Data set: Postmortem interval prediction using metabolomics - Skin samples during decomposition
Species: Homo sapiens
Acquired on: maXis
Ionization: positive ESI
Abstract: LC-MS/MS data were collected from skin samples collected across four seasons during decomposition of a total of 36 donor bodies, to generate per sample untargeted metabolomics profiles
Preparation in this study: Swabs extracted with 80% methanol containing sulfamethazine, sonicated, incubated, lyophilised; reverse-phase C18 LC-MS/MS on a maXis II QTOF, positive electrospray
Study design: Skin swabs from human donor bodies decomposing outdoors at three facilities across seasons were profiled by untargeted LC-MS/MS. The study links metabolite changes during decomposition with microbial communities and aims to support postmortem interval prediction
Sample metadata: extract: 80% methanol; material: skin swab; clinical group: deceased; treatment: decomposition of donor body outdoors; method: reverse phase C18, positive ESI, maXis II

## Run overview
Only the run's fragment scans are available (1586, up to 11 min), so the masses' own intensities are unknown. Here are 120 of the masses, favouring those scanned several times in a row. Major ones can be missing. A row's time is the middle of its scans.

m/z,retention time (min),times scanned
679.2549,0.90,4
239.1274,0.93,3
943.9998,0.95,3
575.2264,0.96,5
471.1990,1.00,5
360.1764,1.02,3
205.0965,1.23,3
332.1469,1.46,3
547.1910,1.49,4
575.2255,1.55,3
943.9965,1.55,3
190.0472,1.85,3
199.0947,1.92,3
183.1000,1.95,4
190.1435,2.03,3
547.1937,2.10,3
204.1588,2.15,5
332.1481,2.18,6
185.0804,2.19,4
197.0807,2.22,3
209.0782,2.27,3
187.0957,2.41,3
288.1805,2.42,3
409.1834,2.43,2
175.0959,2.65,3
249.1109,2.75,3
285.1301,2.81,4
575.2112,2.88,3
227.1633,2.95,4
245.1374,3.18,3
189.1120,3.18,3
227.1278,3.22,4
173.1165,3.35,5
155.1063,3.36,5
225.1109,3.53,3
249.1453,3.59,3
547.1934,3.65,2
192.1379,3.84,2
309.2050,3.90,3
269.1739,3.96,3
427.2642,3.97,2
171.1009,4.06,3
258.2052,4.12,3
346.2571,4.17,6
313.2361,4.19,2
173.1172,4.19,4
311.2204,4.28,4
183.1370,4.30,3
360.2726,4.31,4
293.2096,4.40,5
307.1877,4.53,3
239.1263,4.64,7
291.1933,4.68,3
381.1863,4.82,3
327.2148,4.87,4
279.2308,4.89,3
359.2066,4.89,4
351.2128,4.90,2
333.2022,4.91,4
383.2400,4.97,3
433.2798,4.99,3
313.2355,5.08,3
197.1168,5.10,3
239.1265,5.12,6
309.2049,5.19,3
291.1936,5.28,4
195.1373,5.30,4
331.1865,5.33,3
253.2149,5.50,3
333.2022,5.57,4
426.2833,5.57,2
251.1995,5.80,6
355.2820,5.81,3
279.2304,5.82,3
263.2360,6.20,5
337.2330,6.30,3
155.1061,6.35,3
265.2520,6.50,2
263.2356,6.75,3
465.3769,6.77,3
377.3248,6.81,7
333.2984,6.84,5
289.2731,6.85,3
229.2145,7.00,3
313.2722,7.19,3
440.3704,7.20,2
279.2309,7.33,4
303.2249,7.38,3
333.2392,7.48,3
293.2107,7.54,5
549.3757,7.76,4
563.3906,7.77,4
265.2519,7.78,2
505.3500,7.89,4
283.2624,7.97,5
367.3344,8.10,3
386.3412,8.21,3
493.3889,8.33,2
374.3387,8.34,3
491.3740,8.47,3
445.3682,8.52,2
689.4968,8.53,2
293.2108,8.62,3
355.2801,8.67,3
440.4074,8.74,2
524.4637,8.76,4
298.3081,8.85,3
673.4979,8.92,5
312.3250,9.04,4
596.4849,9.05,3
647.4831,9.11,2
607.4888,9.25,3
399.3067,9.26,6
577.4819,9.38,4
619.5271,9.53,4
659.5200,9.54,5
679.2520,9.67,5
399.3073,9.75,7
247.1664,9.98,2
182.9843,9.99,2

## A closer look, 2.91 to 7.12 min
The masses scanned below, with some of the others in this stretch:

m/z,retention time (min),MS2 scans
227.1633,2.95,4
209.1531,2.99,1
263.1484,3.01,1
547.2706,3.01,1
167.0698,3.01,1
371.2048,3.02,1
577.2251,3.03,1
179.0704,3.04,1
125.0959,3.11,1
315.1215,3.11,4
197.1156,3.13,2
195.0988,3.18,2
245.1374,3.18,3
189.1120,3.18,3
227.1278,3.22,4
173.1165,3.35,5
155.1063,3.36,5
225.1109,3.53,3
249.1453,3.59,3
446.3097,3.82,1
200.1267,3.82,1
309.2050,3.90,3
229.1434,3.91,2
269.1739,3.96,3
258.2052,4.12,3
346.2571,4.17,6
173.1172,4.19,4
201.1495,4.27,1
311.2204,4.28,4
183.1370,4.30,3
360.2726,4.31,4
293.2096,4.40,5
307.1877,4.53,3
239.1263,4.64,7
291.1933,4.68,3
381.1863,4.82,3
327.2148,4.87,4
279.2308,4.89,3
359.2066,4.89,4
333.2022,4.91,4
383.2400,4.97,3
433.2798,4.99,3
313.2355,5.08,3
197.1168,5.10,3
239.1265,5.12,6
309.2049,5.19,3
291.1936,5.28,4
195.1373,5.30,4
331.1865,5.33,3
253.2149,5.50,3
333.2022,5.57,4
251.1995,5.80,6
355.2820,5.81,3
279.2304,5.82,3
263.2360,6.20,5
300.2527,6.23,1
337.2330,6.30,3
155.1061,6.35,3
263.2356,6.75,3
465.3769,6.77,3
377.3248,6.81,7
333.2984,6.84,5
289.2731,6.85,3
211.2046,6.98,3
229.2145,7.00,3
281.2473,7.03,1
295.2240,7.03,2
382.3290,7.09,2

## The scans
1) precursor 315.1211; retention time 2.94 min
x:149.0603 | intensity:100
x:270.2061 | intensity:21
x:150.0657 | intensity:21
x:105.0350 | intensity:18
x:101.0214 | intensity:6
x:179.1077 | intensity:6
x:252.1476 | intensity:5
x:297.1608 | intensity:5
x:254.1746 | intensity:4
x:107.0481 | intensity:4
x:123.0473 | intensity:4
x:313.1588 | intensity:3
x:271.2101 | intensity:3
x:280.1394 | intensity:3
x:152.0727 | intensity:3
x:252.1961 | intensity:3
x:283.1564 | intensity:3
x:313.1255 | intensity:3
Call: [M+H]+ of C18H18O5, probably Diethylene glycol dibenzoate, O=C(OCCOCCOC(=O)c1ccccc1)c1ccccc1. A better scan would help confirm this. Estimated probability 0.86.
Ranked candidates for C18H18O5 [M+H]+: Diethylene glycol dibenzoate, O=C(OCCOCCOC(=O)c1ccccc1)c1ccccc1: 86%; other: 14%
Peak assignments: 105.0350 C7H5O+ benzoyl; 149.0603 C9H9O2+ (*CCOC(=O)c1ccccc1); 179.1077 C11H15O2+

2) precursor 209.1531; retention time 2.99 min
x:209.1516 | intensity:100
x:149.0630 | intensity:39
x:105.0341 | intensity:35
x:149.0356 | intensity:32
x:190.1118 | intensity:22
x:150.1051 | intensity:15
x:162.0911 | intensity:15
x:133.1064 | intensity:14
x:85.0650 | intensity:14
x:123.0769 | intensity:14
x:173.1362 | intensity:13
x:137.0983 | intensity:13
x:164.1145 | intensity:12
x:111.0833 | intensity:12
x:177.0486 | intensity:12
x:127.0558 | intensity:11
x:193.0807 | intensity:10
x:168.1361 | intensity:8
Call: Ion formula C13H21O2+; adduct and structure open. A better scan would help confirm this.

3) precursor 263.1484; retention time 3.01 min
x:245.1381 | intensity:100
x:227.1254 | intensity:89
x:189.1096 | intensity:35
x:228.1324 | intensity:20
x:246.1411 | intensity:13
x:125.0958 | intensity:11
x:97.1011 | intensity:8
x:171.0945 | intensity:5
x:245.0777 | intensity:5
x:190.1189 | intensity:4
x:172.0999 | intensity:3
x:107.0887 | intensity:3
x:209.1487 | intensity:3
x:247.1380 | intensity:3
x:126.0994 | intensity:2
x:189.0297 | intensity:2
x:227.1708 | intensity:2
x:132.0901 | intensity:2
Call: Likely formula C12H22O6 ([M+H]+, ion C12H23O6+). Estimated probability 0.93. Likely class: Hydroxy acids and derivatives. A better scan would help confirm this.
Peak assignments: 97.1011 C7H13+; 125.0958 C8H13O+; 227.1254 C12H19O4+; 245.1381 C12H21O5+

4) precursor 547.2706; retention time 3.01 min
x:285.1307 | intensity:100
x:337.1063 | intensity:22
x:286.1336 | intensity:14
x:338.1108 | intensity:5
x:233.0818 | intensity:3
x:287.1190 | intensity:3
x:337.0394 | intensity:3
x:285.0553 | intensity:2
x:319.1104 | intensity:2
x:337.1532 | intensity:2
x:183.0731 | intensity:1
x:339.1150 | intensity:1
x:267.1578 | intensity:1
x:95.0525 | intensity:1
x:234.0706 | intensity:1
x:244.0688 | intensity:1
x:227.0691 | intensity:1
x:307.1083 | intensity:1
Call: Comes out with scan 3, and together they fit one molecule, C12H22O6, as [M+H]+ there and [2M+Na]+ here. A weak lead: MG 9:1;O2, C12H22O6, [2M+Na]+. Another ion of the same compound would help confirm this. Estimated probability 0.54.

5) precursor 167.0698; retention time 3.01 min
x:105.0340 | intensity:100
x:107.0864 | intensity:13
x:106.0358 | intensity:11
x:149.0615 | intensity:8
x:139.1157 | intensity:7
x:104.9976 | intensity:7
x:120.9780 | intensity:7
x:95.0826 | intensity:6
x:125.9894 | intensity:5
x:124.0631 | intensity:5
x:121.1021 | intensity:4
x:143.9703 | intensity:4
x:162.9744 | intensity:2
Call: [M+H]+ of C9H10O3; best candidate, uncertain: 2-Hydroxyethyl benzoate, O=C(OCCO)c1ccccc1. Estimated probability 0.64.
Ranked candidates for C9H10O3 [M+H]+: 2-Hydroxyethyl benzoate, O=C(OCCO)c1ccccc1: 64%; 2-phenyl-1,3-dioxolan-2-ol, OC1(c2ccccc2)OCCO1: 3%; other: 33%
Peak assignments: 105.0340 C7H5O+; 149.0615 C9H9O2+

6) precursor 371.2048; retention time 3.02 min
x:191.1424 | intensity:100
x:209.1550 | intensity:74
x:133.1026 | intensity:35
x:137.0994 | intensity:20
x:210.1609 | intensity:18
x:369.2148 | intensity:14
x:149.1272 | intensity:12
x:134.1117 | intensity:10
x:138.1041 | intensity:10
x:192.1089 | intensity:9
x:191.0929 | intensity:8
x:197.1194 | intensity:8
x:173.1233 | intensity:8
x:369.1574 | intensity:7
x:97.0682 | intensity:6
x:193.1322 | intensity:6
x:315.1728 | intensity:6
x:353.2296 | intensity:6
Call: Best ion formula, uncertain: C19H31O7+. Estimated probability 0.84.
Peak assignments: 133.1026 C10H13+; 191.0929 C8H15O5+; 191.1424 C13H19O+; 197.1194 C11H17O3+; 209.1550 C13H21O2+

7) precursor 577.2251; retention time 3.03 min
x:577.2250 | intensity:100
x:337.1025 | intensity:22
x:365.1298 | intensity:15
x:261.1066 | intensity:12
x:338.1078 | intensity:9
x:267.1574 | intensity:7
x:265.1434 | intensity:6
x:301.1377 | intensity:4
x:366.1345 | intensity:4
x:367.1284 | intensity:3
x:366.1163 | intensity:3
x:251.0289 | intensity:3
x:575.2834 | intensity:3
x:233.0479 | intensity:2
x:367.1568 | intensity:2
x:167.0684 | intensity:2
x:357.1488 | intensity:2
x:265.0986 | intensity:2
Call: Likely formula C27H38O12 ([M+Na]+, ion C27H38NaO12+). Estimated probability 0.85. Likely class: Lignan glycosides. Another ion of the same compound would help confirm this.
Peak assignments: 167.0684 C7H12NaO3+; 251.0289 C13H8NaO4+; 337.1025 C18H18NaO5+; 577.2250 C27H38NaO12+ precursor

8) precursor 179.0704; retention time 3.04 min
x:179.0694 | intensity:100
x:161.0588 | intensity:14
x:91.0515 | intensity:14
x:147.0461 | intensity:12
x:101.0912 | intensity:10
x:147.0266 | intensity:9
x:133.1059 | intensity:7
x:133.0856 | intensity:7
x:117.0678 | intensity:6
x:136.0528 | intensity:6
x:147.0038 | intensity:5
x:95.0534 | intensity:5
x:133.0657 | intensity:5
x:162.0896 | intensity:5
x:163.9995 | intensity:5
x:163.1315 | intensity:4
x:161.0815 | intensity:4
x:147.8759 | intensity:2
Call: Tentatively Coniferyl aldehyde, COc1cc(C=CC=O)ccc1O or a related isomer (C10H10O3, [M+H]+).

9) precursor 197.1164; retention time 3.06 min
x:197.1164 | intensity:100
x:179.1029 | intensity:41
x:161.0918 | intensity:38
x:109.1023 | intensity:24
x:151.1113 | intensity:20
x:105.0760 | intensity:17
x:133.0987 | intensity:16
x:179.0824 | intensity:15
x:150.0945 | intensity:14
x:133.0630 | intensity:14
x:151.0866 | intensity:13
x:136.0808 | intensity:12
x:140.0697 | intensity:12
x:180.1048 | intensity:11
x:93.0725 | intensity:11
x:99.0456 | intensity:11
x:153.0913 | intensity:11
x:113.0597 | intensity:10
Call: Best ion formula, uncertain: C11H17O3+.

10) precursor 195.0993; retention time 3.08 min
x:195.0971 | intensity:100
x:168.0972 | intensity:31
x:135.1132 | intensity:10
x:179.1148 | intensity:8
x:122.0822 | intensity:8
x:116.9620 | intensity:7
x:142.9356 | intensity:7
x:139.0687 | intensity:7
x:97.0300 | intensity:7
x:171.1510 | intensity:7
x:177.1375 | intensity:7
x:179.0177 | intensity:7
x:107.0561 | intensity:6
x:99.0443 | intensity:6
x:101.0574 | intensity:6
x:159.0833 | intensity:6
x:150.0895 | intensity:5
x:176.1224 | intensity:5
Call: Unknown.

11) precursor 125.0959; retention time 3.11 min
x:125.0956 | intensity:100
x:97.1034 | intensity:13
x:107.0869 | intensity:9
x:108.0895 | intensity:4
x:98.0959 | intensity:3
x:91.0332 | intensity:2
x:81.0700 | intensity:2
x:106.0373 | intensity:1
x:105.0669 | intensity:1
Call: Likely formula C8H12O ([M+H]+, ion C8H13O+).

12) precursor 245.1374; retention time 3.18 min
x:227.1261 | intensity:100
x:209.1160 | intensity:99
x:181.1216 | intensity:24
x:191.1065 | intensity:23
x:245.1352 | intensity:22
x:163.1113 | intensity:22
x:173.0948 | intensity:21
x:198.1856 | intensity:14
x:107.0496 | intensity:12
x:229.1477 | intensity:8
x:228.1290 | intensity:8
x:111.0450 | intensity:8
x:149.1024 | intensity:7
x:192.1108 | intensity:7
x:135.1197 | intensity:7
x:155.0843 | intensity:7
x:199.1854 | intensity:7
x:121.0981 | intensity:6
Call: Likely formula C12H20O5 ([M+H]+, ion C12H21O5+). Estimated probability 0.81.
Peak assignments: 107.0496 C7H7O+; 111.0450 C6H7O2+; 155.0843 C12H11+; 163.1113 C11H15O+; 173.0948 C12H13O+; 181.1216 C11H17O2+; 191.1065 C12H15O2+; 209.1160 C12H17O3+; 227.1261 C12H19O4+

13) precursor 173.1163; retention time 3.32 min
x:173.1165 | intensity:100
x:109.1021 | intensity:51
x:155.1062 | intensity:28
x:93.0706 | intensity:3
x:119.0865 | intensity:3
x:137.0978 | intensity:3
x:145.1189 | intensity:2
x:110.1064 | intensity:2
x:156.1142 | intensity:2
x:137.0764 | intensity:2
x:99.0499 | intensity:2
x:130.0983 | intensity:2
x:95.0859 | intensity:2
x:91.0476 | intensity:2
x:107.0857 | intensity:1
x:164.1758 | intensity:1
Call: Ion formula C9H17O3+; adduct and structure open. Estimated probability 1.00.
Peak assignments: 93.0706 C7H9+; 109.1021 C8H13+; 119.0865 C9H11+; 137.0978 C9H13O+; 155.1062 C9H15O2+; 173.1165 C9H17O3+ precursor

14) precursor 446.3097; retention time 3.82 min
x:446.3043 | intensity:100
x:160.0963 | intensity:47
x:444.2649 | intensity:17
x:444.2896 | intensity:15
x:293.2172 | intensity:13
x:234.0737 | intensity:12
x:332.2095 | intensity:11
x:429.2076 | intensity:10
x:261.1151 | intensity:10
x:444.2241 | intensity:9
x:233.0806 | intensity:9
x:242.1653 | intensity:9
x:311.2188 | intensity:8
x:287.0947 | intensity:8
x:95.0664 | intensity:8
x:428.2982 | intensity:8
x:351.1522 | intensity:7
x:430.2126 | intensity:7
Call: Mass differences fit H2O to 428.2982.

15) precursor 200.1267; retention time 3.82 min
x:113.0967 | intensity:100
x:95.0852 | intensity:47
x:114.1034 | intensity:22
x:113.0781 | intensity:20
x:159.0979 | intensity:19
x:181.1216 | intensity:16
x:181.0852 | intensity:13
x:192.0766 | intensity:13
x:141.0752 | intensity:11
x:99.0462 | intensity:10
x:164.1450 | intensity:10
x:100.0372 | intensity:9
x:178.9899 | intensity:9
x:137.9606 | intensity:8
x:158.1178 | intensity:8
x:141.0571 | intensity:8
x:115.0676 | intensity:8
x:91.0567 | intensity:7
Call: Best ion formula, uncertain: C10H18NO3+. Estimated probability 0.76.
Peak assignments: 95.0852 C7H11+; 113.0967 C7H13O+; 158.1178 C8H16NO2+

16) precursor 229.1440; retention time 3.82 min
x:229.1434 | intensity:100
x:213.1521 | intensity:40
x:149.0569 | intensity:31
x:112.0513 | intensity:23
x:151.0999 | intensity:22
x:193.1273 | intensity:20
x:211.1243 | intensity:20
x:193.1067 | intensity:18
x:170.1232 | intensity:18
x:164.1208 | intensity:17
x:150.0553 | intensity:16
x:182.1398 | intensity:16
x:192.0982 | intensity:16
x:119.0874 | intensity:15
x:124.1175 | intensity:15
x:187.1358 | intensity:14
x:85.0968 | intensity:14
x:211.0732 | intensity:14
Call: Best ion formula, uncertain: C12H21O4+. A better scan would help confirm this. Much of the strong signal is not assigned to this ion.

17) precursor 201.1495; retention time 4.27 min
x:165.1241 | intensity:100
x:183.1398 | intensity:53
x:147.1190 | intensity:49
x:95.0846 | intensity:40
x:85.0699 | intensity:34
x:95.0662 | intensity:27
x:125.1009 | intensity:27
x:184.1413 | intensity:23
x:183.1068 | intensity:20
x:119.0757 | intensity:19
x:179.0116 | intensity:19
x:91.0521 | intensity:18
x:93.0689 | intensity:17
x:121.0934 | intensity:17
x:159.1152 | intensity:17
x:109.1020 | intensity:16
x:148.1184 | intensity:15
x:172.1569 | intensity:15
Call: Mass differences fit H2O to 183.1398, 3 H2O to 147.1190. By mass alone: 109.1020 C8H13+.

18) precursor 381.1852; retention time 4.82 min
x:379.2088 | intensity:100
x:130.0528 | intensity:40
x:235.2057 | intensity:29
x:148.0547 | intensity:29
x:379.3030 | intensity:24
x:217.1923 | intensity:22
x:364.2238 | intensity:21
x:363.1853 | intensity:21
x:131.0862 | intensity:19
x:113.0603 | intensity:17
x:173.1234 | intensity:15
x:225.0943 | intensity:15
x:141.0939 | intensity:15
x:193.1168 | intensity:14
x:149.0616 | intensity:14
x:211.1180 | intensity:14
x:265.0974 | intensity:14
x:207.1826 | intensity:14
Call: By mass alone: 131.0862 C10H11+.

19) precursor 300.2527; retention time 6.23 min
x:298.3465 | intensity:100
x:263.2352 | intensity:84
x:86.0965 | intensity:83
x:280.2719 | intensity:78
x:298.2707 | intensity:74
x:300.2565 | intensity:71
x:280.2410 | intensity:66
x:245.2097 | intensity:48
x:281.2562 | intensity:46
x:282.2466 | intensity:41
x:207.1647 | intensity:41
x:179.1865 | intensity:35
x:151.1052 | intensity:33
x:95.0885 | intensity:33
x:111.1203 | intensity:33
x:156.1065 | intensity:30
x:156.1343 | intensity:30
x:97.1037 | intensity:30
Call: Best ion formula, uncertain: C17H34NO3+. Much of the strong signal is not assigned to this ion.

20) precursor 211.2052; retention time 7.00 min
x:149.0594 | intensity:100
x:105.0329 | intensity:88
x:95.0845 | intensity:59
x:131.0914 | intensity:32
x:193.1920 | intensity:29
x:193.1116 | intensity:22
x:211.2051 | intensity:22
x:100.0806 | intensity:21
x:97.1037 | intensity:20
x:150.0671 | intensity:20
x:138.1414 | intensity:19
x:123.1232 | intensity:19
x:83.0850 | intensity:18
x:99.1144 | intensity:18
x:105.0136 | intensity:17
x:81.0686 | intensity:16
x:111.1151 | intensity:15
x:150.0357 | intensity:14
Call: Best ion formula, uncertain: C14H27O+. Much of the strong signal is not assigned to this ion.

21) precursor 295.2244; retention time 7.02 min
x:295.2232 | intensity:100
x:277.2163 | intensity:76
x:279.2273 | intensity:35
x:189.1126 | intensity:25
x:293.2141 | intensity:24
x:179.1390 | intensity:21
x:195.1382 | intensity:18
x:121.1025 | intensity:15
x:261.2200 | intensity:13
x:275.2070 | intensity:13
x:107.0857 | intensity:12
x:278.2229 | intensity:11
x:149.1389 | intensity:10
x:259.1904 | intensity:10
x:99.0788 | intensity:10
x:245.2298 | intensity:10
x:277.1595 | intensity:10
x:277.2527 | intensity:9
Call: Mass differences fit H2O to 277.2163. By mass alone: 149.1389 C5H17N4O+, 121.1025 C9H13+.

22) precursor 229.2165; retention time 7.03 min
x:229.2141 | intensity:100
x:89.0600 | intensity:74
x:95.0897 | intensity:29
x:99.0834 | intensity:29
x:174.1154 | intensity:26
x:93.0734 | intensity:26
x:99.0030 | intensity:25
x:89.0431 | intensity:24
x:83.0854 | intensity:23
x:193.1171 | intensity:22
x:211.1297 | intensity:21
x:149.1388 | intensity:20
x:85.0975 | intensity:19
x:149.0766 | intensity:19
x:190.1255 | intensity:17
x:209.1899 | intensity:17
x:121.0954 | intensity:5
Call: Ion formula C14H29O2+; adduct and structure open. A better scan would help confirm this.

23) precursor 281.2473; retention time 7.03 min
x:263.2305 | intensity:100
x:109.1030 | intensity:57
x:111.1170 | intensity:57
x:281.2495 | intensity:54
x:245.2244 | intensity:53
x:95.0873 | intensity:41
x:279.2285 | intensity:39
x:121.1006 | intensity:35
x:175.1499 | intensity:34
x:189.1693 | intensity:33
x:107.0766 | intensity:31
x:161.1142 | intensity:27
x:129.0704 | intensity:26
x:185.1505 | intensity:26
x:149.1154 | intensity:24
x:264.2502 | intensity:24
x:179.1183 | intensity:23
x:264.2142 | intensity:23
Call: Best ion formula, uncertain: C18H33O2+. Much of the strong signal is not assigned to this ion.

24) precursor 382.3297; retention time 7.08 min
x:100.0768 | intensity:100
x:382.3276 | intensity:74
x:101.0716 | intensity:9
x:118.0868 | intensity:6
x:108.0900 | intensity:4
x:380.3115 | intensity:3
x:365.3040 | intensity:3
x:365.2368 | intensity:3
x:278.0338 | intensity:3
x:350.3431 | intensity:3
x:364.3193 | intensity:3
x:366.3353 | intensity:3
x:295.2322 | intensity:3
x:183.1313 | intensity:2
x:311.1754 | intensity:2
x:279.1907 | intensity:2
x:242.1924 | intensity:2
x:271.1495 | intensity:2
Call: Likely formula C23H43NO3 ([M+H]+, ion C23H44NO3+). Estimated probability 0.80.
Peak assignments: 100.0768 C5H10NO+; 118.0868 C5H12NO2+; 382.3276 C23H44NO3+ precursor

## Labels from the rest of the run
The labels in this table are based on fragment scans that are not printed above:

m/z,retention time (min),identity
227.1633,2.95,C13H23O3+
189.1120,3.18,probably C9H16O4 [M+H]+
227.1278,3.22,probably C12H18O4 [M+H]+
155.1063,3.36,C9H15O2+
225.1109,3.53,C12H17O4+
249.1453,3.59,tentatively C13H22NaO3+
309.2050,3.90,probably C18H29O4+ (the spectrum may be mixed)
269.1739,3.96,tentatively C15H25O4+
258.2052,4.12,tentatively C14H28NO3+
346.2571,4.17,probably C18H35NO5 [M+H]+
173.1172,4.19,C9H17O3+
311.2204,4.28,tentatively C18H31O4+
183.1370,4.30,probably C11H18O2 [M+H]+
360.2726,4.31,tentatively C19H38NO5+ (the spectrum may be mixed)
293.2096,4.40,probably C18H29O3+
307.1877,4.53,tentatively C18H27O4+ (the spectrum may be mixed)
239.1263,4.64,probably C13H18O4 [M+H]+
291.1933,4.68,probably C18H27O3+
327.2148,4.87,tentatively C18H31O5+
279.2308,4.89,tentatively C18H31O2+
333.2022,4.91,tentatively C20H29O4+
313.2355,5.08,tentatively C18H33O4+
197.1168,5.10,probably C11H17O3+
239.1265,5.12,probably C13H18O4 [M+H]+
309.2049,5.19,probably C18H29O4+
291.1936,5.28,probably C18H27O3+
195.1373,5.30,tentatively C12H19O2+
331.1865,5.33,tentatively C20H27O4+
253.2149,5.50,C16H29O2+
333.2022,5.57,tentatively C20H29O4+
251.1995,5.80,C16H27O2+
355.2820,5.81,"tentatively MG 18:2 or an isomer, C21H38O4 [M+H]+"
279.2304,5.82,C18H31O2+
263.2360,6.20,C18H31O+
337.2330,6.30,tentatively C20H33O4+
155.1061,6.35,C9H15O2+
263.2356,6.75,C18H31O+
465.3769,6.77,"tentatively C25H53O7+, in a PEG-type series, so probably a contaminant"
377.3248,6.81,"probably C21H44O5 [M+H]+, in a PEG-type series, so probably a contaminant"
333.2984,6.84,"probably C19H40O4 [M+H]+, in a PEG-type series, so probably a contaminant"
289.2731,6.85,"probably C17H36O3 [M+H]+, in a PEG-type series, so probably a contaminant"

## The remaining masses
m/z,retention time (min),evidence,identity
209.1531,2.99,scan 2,probably C13H21O2+
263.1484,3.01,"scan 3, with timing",probably [M+H]+ of the molecule that gives 547.2706 (tentatively MG 9:1;O2)
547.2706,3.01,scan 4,"tentatively MG 9:1;O2, C12H22O6 [2M+Na]+"
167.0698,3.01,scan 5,"tentatively 2-Hydroxyethyl benzoate, C9H10O3 [M+H]+, usually a lab contaminant"
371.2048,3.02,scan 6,tentatively C19H31O7+
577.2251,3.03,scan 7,probably C27H38O12 [M+Na]+
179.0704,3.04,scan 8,"tentatively Coniferyl aldehyde or an isomer, C10H10O3 [M+H]+"
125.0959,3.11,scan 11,probably C8H12O [M+H]+
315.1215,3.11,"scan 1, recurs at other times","likely Diethylene glycol dibenzoate, C18H18O5 [M+H]+, usually a lab contaminant (perhaps background, or a peak's tail)"
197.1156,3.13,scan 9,tentatively C11H17O3+
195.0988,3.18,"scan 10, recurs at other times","unknown (perhaps background, or a peak's tail)"
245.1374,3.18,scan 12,probably C12H20O5 [M+H]+
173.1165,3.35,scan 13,C9H17O3+
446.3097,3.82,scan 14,unknown
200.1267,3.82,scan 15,tentatively C10H18NO3+
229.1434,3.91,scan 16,tentatively C12H21O4+ (the spectrum may be mixed)
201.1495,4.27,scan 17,unknown
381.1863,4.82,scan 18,unknown
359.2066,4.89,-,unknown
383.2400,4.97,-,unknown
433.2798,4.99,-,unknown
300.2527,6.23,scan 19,tentatively C17H34NO3+ (the spectrum may be mixed)
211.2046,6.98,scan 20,tentatively C14H27O+ (the spectrum may be mixed)
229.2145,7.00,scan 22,probably C14H29O2+
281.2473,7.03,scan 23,tentatively C18H33O2+ (the spectrum may be mixed)
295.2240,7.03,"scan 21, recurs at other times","unknown (perhaps background, or a peak's tail)"
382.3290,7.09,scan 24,probably C23H43NO3 [M+H]+

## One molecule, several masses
- At 3.01 min, 2 masses probably come from one molecule, tentatively MG 9:1;O2 (C12H22O6): 547.2706 [2M+Na]+ and 263.1484 [M+H]+.